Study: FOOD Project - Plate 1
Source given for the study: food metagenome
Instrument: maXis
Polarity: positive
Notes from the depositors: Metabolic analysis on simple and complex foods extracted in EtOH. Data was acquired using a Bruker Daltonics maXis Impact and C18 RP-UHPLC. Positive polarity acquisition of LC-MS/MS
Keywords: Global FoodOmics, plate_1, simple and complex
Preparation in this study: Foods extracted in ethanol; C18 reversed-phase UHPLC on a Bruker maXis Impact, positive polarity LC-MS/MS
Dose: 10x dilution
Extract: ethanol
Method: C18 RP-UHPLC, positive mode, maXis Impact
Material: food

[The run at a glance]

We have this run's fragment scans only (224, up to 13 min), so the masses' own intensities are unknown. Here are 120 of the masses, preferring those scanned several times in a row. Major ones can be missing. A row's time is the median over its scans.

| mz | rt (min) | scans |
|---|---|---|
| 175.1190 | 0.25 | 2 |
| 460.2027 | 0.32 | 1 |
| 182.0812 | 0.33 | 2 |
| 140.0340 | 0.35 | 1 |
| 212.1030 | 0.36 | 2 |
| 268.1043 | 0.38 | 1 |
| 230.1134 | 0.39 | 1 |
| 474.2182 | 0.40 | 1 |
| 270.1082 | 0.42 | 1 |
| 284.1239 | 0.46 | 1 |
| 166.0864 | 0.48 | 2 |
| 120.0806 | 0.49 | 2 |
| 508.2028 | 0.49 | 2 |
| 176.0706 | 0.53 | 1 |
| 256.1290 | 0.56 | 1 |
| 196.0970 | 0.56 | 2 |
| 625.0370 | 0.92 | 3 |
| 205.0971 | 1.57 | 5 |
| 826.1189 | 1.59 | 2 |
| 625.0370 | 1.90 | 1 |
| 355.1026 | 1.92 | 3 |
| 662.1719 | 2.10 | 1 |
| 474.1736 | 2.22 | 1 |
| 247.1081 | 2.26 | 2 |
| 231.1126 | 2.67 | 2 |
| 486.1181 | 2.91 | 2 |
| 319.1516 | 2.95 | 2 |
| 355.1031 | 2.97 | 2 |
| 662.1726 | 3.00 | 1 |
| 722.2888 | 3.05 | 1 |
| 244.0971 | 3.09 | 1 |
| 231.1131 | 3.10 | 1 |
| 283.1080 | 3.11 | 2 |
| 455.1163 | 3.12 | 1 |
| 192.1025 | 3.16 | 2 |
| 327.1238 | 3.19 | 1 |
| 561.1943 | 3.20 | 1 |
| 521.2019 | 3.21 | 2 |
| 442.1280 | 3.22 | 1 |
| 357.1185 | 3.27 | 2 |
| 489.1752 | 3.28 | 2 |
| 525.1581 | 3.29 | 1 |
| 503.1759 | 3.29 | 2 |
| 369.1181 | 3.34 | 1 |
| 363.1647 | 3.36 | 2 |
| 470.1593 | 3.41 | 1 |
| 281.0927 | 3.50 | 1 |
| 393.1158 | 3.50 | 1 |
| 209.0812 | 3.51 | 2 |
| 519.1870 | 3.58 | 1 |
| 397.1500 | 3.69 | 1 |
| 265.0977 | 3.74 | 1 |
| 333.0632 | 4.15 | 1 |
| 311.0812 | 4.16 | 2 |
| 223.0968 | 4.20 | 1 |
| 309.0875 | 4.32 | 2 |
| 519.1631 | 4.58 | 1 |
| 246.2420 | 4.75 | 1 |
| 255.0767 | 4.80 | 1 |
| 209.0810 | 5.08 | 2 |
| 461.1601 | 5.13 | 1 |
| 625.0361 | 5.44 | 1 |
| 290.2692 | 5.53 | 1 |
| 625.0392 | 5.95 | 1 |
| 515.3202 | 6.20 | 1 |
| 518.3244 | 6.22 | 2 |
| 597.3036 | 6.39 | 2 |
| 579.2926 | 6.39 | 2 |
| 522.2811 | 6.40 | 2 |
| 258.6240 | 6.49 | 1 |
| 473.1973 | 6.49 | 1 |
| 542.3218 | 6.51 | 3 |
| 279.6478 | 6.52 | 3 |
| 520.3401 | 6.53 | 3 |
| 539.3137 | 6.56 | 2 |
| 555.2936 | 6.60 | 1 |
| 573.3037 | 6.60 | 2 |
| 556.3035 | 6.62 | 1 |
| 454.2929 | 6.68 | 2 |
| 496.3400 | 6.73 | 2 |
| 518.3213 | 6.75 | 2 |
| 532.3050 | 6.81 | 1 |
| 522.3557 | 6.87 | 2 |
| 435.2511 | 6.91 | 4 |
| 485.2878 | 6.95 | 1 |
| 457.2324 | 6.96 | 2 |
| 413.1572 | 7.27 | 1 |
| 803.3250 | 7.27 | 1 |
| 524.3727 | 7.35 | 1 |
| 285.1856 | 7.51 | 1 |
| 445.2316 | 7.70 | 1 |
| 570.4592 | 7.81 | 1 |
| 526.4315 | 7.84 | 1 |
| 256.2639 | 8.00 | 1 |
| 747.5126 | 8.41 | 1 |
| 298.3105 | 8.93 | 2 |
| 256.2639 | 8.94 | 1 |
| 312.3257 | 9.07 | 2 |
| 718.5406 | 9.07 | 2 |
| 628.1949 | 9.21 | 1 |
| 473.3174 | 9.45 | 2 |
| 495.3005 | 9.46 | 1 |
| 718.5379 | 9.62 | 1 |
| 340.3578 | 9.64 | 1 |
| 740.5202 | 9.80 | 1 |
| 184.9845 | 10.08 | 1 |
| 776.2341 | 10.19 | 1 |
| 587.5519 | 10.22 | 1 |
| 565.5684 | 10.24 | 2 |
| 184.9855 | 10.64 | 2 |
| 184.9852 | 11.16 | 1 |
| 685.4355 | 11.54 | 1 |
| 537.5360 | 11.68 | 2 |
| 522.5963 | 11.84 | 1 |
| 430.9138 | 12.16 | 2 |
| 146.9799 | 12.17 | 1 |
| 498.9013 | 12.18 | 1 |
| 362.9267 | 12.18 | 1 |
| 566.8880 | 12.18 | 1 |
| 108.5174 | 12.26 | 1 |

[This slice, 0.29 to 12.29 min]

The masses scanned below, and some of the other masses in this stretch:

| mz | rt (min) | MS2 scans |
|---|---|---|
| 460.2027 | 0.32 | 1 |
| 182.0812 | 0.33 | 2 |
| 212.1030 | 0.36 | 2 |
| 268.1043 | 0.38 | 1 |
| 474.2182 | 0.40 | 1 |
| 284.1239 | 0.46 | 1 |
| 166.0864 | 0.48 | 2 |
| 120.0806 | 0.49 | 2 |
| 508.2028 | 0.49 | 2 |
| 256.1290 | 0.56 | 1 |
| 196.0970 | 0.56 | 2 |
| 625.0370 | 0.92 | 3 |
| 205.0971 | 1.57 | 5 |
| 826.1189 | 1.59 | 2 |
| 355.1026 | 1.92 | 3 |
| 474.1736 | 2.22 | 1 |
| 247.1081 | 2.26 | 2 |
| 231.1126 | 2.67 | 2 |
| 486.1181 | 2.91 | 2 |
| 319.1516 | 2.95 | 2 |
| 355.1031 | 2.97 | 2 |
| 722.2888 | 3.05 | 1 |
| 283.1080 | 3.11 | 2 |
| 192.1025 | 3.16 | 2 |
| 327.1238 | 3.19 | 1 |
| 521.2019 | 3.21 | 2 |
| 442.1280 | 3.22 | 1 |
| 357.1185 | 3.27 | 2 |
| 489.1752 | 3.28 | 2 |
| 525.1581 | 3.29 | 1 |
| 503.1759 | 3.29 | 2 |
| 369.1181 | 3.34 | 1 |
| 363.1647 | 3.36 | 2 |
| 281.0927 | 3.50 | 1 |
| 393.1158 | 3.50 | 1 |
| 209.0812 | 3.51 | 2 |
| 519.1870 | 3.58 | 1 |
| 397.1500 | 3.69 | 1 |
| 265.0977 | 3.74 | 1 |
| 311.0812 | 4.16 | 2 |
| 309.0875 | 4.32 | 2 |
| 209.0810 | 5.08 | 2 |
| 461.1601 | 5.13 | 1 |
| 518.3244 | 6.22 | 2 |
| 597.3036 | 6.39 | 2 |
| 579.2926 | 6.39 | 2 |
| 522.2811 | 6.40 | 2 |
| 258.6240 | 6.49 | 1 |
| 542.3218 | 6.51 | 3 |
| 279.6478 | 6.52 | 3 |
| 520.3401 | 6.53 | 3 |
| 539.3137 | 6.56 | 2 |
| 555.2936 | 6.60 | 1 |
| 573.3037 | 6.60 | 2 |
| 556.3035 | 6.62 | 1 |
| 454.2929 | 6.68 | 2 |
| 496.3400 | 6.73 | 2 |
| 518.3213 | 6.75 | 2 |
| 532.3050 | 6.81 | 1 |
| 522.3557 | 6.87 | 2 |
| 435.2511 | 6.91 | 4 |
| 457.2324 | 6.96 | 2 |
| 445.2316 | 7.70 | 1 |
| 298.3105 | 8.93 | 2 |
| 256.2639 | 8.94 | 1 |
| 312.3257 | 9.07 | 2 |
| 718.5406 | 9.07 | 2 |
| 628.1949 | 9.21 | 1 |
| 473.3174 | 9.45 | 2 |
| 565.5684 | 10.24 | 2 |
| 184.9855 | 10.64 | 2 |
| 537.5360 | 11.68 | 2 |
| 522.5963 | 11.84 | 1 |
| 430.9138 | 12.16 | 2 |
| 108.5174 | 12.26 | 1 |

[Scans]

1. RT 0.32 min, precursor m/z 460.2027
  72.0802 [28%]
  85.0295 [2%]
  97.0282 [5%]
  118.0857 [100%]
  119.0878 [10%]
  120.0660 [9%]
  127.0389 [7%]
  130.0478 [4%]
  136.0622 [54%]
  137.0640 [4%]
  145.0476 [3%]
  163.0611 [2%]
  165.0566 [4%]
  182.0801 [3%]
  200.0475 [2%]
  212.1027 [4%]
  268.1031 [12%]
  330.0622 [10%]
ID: Small ions: 127.0389 C6H7O3+, 120.0660 C4H10NO3+, 118.0857 C5H12NO2+, 72.0802 C4H10N+.

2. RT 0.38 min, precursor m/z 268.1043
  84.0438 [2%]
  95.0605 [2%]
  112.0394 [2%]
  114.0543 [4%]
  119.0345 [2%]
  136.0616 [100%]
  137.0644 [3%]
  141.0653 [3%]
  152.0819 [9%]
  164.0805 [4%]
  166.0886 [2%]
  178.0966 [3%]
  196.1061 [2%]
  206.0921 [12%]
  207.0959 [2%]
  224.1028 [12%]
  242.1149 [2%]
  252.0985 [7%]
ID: [M+H]+ of C10H13N5O4; best candidate, uncertain: Adenosine, Nc1ncnc2c1ncn2C1OC(CO)C(O)C1O. (p = 0.69). Likely class: Purine nucleosides.
Peaks:
136.0616 C5H6N5+
152.0819 C7H10N3O+
Candidates for C10H13N5O4 [M+H]+, with the chance of each:
0.69 Adenosine, Nc1ncnc2c1ncn2C1OC(CO)C(O)C1O
0.31 something else

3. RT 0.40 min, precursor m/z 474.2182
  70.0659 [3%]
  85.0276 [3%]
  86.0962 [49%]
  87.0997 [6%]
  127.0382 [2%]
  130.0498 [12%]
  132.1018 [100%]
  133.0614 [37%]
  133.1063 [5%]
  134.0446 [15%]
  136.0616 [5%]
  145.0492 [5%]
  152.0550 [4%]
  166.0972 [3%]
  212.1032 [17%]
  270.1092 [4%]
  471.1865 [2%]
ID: Tentative composition C18H36NO13+. This ion alone may not settle the call. (p = 0.51).
Peaks:
86.0962 C5H12N+
130.0498 C5H8NO3+
132.1018 C6H14NO2+
134.0446 C4H8NO4+
145.0492 C6H9O4+
212.1032 C11H16O4+•

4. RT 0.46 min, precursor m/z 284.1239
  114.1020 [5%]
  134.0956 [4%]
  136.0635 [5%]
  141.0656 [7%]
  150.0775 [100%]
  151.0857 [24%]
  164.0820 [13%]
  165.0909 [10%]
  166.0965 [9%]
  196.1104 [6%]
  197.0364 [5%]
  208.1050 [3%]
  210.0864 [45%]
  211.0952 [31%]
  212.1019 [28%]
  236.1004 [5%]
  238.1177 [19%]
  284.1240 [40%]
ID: Precursor loses CH2O2 to 238.1177. Small ions: 165.0909 C10H13O2+, 150.0775 C6H8N5+, 141.0656 C6H9N2O2+, 114.1020 C5H12N3+.

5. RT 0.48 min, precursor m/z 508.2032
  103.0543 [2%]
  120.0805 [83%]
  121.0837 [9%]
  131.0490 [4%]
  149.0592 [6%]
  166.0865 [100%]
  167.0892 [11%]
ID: Small ions: 166.0865 C9H12NO2+, 120.0805 C8H10N+.

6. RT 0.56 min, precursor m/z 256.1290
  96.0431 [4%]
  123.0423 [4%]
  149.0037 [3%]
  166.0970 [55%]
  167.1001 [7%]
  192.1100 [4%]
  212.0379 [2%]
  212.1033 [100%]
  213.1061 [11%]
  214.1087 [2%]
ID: Tentative formulas, best first: C11H18N3O4+ 0.49. Small ions: 166.0970 C8H12N3O+.

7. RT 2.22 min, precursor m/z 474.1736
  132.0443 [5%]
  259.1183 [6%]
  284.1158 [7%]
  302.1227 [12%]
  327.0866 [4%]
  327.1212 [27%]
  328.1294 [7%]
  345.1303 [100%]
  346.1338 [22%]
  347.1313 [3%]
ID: Likely Folinic acid, Nc1nc(=O)c2c([nH]1)NCC(CNc1ccc(C(=O)NC(CCC(=O)O)C(=O)O)cc1)N2C=O or a close isomer (C20H23N7O7, [M+H]+). (p = 0.75). Likely class: Carboxylic acids and derivatives.
Peaks:
132.0443 C8H6NO+
302.1227 C13H20NO7+
345.1303 C15H17N6O4+
Candidates for C20H23N7O7 [M+H]+, with the chance of each:
0.37 Folinic acid, Nc1nc(=O)c2c([nH]1)NCC(CNc1ccc(C(=O)NC(CCC(=O)O)C(=O)O)cc1)N2C=O
0.05 CN1C(=O)c2nc(N)nc(=O)n2CC1CNc1ccc(C(=O)NC(CCC(=O)O)C(=O)O)cc1
0.03 10-Formyltetrahydrofolate, Nc1nc2c(c(=O)[nH]1)NC(CN(C=O)c1ccc(C(=O)NC(CCC(=O)O)C(=O)O)cc1)CN2
0.55 something else

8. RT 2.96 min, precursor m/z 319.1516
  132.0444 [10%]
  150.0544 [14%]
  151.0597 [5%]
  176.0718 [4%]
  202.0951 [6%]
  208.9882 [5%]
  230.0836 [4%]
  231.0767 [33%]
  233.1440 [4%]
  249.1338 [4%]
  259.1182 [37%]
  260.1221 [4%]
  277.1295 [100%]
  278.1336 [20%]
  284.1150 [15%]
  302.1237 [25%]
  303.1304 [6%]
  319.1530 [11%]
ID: Tentative composition C14H19N6O3+. (p = 0.77).
Peaks:
132.0444 C8H6NO+
150.0544 C8H8NO2+
231.0767 C12H11N2O3+
249.1338 C12H17N4O2+
259.1182 C13H15N4O2+
277.1295 C13H17N4O3+
302.1237 C14H16N5O3+
319.1530 C14H19N6O3+ (precursor)

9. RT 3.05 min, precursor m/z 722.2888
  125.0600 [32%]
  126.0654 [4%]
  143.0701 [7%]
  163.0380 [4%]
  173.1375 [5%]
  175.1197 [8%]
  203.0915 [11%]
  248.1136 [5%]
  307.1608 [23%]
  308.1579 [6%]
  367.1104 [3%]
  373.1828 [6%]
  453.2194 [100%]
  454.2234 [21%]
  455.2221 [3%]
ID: Small ions: 143.0701 C7H11O3+, 125.0600 C7H9O2+.

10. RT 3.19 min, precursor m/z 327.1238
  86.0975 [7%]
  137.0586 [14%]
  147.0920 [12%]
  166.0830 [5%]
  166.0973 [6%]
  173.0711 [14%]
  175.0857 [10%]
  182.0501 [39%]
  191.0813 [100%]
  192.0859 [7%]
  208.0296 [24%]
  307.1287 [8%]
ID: Small ions: 166.0973 C8H12N3O+, 147.0920 C9H11N2+.

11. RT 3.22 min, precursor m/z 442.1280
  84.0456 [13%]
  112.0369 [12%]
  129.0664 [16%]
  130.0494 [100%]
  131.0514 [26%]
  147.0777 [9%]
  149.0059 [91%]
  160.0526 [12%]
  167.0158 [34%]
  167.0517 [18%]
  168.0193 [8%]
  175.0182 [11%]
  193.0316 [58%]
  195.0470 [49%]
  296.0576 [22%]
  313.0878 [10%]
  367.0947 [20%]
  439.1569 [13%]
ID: Likely formula C18H23N3O8S ([M+H]+, ion C18H24N3O8S+). (p = 0.77). Likely class: Carboxylic acids and derivatives.
Peaks:
129.0664 C5H9N2O2+
130.0494 C5H8NO3+
149.0059 C8H5OS+
160.0526 C10H8O2+•
167.0158 C8H7O2S+
167.0517 C9H11OS+
193.0316 C10H9O2S+
195.0470 C10H11O2S+
296.0576 C13H14NO5S+
367.0947 C16H19N2O6S+
Candidates for C18H23N3O8S [M+H]+, with the chance of each:
0.50 NC(CCC(=O)NC(CSC=Cc1ccc(O)c(O)c1)C(=O)NCC(=O)O)C(=O)O
0.04 C=Cc1ccc(O)c(O)c1SCC(NC(=O)CCC(N)C(=O)O)C(=O)NCC(=O)O
0.46 something else

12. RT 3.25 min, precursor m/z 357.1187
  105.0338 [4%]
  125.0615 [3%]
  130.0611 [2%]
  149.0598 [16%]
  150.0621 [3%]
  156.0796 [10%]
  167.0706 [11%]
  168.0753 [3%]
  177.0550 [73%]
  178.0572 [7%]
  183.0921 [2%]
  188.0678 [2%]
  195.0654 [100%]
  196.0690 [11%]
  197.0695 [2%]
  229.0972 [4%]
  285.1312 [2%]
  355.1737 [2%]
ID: [M+H]+ of C16H20O9; a weak lead is Gentiopicroside, C=CC1C2=CCOC(=O)C2=COC1OC1OC(CO)C(O)C(O)C1O or something close to it. (p = 0.64). Likely class: Organooxygen compounds.
Peaks:
149.0598 C9H9O2+
167.0706 C9H11O3+
177.0550 C10H9O3+
195.0654 C10H11O4+
Candidates for C16H20O9 [M+H]+, with the chance of each:
0.48 Gentiopicroside, C=CC1C2=CCOC(=O)C2=COC1OC1OC(CO)C(O)C(O)C1O
0.52 something else

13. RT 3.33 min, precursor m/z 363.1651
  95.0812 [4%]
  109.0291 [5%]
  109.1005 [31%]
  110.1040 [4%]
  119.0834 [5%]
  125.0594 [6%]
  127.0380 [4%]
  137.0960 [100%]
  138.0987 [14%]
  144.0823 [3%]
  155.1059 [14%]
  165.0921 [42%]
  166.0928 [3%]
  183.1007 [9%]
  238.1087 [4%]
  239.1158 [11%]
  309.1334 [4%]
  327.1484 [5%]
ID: Tentative composition C16H27O9+. The call may need more than this one scan. (p = 0.70).
Peaks:
109.0291 C6H5O2+
109.1005 C8H13+
125.0594 C7H9O2+
127.0380 C6H7O3+
137.0960 C9H13O+
155.1059 C9H15O2+
183.1007 C10H15O3+
309.1334 C16H21O6+

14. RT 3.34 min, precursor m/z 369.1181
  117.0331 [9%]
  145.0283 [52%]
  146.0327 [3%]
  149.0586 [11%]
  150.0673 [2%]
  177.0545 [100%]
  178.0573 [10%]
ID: [M+H]+ of C17H20O9; best candidate, uncertain: 3-O-Feruloylquinic acid, COc1cc(C=CC(=O)OC2CC(O)(C(=O)O)CC(O)C2O)ccc1O. (p = 0.68). Likely class: Organooxygen compounds.
Peaks:
117.0331 C8H5O+
145.0283 C9H5O2+
149.0586 C9H9O2+
177.0545 C10H9O3+
Candidates for C17H20O9 [M+H]+, with the chance of each:
0.68 3-O-Feruloylquinic acid, COc1cc(C=CC(=O)OC2CC(O)(C(=O)O)CC(O)C2O)ccc1O
0.08 COc1ccc(C=CC(=O)OC2CC(O)(C(=O)O)CC(O)C2O)cc1O
0.04 4-Feruloylquinic acid, COc1cc(C=CC(=O)OC2C(O)CC(O)(C(=O)O)CC2O)ccc1O
0.20 something else

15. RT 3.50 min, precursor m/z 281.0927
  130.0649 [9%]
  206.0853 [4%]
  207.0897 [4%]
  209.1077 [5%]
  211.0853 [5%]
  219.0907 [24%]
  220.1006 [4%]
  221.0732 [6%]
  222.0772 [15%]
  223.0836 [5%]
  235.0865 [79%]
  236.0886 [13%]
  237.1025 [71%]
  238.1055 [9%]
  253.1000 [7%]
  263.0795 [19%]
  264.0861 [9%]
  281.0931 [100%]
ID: Tentative formulas, best first: C16H13N2O3+ 0.94. Top candidate: [M+H]+ of C16H12N2O3. If C16H13N2O3+: assigned ions: 237.1025 C15H13N2O+, 235.0865 C15H11N2O+, 219.0907 C15H11N2+, 209.1077 C14H13N2+, 130.0649 C9H8N+. Precursor loses CO2 to 237.1025, CH2O2 to 235.0865.

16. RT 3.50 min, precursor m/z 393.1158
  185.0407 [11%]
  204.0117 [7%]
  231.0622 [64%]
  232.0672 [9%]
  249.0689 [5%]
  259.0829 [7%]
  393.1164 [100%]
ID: Likely formula C17H22O9 ([M+Na]+, ion C17H22NaO9+). This scan alone may not settle the call. (p = 0.92).
Peaks:
231.0622 C11H12NaO4+
393.1164 C17H22NaO9+ (precursor)
Candidates for C17H22O9 [M+Na]+, with the chance of each:
0.15 O=C(O)CC(=O)OCC1OC(OCCc2ccccc2)C(O)C(O)C1O (in silico)
0.85 something else

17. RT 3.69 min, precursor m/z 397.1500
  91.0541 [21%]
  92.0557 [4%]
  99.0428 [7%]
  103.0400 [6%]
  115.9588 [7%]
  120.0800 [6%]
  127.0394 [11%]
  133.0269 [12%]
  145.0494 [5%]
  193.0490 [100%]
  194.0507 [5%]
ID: Small ions: 127.0394 C6H7O3+, 91.0541 C7H7+.

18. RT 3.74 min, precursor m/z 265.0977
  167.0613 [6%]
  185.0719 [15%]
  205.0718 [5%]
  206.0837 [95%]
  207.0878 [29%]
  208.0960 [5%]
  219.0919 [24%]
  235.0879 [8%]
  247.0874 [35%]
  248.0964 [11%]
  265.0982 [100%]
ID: Likely Perlolyrine, OCc1ccc(-c2nccc3c2[nH]c2ccccc23)o1 (C16H12N2O2, [M+H]+). (p = 0.74).
Peaks:
206.0837 C14H10N2+•
219.0919 C15H11N2+
265.0982 C16H13N2O2+ (precursor)
Candidates for C16H12N2O2 [M+H]+, with the chance of each:
0.74 Perlolyrine, OCc1ccc(-c2nccc3c2[nH]c2ccccc23)o1
0.26 something else

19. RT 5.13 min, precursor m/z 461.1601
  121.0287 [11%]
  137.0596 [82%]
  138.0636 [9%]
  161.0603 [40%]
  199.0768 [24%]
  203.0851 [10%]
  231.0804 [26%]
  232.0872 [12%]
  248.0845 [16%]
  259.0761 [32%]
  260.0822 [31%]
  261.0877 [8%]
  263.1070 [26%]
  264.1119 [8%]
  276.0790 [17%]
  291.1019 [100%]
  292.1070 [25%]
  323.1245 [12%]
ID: Likely formula C27H24O7 ([M+H]+, ion C27H25O7+). (p = 0.76).
Peaks:
121.0287 C7H5O2+
137.0596 C8H9O2+
161.0603 C10H9O2+
203.0851 C16H11+
231.0804 C17H11O+
232.0872 C17H12O+•
260.0822 C18H12O2+•
263.1070 C18H15O2+
291.1019 C19H15O3+

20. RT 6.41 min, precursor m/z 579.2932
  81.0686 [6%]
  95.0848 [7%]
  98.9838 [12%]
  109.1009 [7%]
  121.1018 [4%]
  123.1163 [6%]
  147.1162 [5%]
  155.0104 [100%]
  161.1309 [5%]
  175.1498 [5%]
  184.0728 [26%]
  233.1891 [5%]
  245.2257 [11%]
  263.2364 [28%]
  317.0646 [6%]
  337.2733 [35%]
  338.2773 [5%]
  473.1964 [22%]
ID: Tentative composition C27H48O11P+. (p = 0.80). Likely class: Glycerophospholipids.
Peaks:
95.0848 C7H11+
98.9838 H4O4P+
109.1009 C8H13+
123.1163 C9H15+
147.1162 C11H15+
155.0104 C3H8O5P+
233.1891 C16H25O+
245.2257 C18H29+
263.2364 C18H31O+
317.0646 C16H13O7+
337.2733 C21H37O3+

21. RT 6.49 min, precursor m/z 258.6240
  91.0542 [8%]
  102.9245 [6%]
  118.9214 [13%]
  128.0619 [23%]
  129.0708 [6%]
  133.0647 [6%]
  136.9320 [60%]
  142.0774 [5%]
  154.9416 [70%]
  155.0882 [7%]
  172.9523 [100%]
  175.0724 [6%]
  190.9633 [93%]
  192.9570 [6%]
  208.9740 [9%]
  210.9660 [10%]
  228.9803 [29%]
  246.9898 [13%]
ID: Likely inorganic or metal-containing ion. (p = 0.80)

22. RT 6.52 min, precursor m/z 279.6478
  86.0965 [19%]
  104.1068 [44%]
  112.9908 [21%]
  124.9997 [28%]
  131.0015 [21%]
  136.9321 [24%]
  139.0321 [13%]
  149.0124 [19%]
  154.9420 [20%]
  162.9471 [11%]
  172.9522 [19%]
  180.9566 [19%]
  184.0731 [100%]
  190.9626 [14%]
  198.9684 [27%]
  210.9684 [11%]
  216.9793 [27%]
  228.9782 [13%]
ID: No annotation.

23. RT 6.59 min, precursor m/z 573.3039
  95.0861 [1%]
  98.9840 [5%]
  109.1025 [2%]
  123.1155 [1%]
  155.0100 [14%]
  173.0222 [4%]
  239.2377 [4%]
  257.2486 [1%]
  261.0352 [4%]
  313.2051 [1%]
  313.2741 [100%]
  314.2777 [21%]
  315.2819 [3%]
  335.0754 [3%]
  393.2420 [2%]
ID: Probably LPI 16:0, C25H49O12P, as [M+H]+. (p = 0.90).
Peaks:
98.9840 H4O4P+
155.0100 C3H8O5P+
313.2741 C19H37O3+

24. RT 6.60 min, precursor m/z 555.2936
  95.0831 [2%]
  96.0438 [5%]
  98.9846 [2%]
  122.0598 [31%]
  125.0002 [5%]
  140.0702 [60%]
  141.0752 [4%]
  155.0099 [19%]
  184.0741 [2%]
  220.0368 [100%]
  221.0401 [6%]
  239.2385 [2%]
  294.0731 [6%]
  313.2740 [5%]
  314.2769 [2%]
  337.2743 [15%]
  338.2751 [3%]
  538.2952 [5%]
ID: Probably LPI 16:0, C25H49O12P, as [M+H-H2O]+. This scan alone may not settle the call. (p = 0.78).
Peaks:
125.0002 C2H6O4P+
155.0099 C3H8O5P+
220.0368 C11H8O5+•
313.2740 C19H37O3+
337.2743 C21H37O3+

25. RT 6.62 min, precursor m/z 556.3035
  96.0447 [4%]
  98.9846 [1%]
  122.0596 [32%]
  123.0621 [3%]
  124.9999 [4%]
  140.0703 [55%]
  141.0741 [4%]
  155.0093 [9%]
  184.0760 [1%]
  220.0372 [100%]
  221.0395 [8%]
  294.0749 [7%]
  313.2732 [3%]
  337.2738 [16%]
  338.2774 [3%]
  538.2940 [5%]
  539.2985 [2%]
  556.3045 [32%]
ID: Small ions: 140.0703 C7H10NO2+, 122.0596 C7H8NO+.

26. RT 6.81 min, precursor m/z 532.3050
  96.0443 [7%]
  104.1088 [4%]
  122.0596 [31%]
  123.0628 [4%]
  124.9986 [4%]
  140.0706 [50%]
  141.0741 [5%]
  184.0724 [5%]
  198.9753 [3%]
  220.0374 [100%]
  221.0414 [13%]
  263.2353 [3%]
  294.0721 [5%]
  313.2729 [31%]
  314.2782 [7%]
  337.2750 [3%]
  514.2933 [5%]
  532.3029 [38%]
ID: Small ions: 140.0706 C7H10NO2+, 122.0596 C7H8NO+, 96.0443 C5H6NO+.

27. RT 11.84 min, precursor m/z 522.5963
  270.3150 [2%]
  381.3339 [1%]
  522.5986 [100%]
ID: Tentative composition C36H76N+. This scan alone may not settle the call. (p = 0.88).
Peaks:
270.3150 C18H40N+
522.5986 C36H76N+ (precursor)

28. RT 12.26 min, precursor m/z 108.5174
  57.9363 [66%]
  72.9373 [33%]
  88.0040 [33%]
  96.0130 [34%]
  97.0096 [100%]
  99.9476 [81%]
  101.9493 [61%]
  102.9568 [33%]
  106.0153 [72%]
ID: Likely inorganic or metal-containing ion. This scan alone may not settle the call. (p = 0.78)

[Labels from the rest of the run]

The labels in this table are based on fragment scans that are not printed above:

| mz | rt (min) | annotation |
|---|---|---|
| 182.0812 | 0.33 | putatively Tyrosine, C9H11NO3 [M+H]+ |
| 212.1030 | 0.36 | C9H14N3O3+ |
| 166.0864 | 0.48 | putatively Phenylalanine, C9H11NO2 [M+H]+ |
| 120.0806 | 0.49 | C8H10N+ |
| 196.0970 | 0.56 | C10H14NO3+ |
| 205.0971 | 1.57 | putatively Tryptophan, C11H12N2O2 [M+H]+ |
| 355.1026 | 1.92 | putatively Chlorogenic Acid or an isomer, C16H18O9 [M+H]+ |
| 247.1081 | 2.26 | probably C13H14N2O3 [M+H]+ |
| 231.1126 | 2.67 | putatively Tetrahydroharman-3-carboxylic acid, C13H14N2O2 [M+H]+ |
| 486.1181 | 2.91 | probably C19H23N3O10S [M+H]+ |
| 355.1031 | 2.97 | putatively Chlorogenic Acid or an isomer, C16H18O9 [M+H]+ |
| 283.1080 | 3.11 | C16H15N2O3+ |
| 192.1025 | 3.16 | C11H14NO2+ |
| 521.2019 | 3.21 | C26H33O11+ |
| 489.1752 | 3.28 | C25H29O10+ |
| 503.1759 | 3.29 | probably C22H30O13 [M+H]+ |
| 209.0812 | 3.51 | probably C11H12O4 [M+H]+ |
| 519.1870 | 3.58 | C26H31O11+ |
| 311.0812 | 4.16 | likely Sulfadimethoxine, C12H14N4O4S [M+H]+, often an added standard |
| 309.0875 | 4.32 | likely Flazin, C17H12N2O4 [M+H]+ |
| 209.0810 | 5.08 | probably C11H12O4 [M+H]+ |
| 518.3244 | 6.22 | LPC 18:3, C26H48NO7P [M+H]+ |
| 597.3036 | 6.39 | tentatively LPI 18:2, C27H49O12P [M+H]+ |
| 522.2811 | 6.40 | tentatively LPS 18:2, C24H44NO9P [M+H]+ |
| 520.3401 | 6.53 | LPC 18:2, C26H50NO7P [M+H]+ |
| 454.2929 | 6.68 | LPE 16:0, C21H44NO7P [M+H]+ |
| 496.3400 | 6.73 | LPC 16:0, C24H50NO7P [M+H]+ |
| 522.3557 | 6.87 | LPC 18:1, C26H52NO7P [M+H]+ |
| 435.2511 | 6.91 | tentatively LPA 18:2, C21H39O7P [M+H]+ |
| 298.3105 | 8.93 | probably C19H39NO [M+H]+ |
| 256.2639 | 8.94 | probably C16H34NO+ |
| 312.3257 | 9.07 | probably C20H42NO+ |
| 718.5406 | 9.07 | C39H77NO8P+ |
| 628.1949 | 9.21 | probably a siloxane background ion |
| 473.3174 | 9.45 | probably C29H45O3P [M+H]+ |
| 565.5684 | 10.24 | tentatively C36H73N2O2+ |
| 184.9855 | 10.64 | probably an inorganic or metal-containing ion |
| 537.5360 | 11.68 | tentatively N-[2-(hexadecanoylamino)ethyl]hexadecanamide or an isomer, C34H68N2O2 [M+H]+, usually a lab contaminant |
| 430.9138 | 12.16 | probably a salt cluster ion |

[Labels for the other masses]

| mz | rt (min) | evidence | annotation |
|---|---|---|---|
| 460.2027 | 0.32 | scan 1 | unknown |
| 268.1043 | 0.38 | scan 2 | tentatively Adenosine, C10H13N5O4 [M+H]+ |
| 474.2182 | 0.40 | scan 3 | tentatively C18H36NO13+ |
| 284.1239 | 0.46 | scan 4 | unknown |
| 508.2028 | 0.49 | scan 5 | unknown |
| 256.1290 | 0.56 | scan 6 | unknown |
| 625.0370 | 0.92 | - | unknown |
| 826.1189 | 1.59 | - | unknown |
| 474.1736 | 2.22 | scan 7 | likely Folinic acid or an isomer, C20H23N7O7 [M+H]+ |
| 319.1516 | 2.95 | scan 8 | tentatively C14H19N6O3+ |
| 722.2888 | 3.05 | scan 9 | unknown |
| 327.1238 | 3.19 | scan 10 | unknown |
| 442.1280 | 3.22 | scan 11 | probably C18H23N3O8S [M+H]+ |
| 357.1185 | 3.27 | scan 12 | tentatively Gentiopicroside or an isomer, C16H20O9 [M+H]+ |
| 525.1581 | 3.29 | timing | probably [M+Na]+ of the molecule that gives 503.1759 (C22H30O13) |
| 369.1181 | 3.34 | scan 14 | tentatively 3-O-Feruloylquinic acid, C17H20O9 [M+H]+ |
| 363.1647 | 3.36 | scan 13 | tentatively C16H27O9+ |
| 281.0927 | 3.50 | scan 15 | unknown |
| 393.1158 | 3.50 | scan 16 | probably C17H22O9 [M+Na]+ |
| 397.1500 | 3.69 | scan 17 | unknown |
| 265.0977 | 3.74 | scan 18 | likely Perlolyrine, C16H12N2O2 [M+H]+ |
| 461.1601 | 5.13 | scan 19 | probably C27H24O7 [M+H]+ |
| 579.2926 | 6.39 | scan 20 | tentatively C27H48O11P+ |
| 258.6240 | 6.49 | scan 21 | probably an inorganic or metal-containing ion |
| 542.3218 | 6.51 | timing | probably [M+Na]+ of the molecule that gives 520.3401 (LPC 18:2) |
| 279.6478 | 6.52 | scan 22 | unknown |
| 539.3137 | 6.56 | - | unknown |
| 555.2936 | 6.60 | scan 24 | likely LPI 16:0, C25H49O12P [M+H-H2O]+ |
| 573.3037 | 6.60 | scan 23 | likely LPI 16:0, C25H49O12P [M+H]+ |
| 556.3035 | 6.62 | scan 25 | unknown |
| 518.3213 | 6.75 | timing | probably [M+Na]+ of the molecule that gives 496.3400 (LPC 16:0) |
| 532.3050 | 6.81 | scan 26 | unknown |
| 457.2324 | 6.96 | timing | probably [M+Na]+ of the molecule that gives 435.2511 (tentatively LPA 18:2) |
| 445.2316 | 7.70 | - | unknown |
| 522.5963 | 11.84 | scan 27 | tentatively C36H76N+ |
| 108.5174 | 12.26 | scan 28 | probably an inorganic or metal-containing ion |

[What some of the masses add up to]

- At 3.29 min, 2 masses probably come from one molecule, C22H30O13: 503.1759 [M+H]+ and 525.1581 [M+Na]+.
- At 6.53 min, 2 masses probably come from one molecule, LPC 18:2 (C26H50NO7P): 520.3401 [M+H]+ and 542.3218 [M+Na]+.
- At 6.73 min, 2 masses probably come from one molecule, LPC 16:0 (C24H50NO7P): 496.3400 [M+H]+ and 518.3213 [M+Na]+.
- At 6.91 min, 2 masses probably come from one molecule, tentatively LPA 18:2 (C21H39O7P): 435.2511 [M+H]+ and 457.2324 [M+Na]+.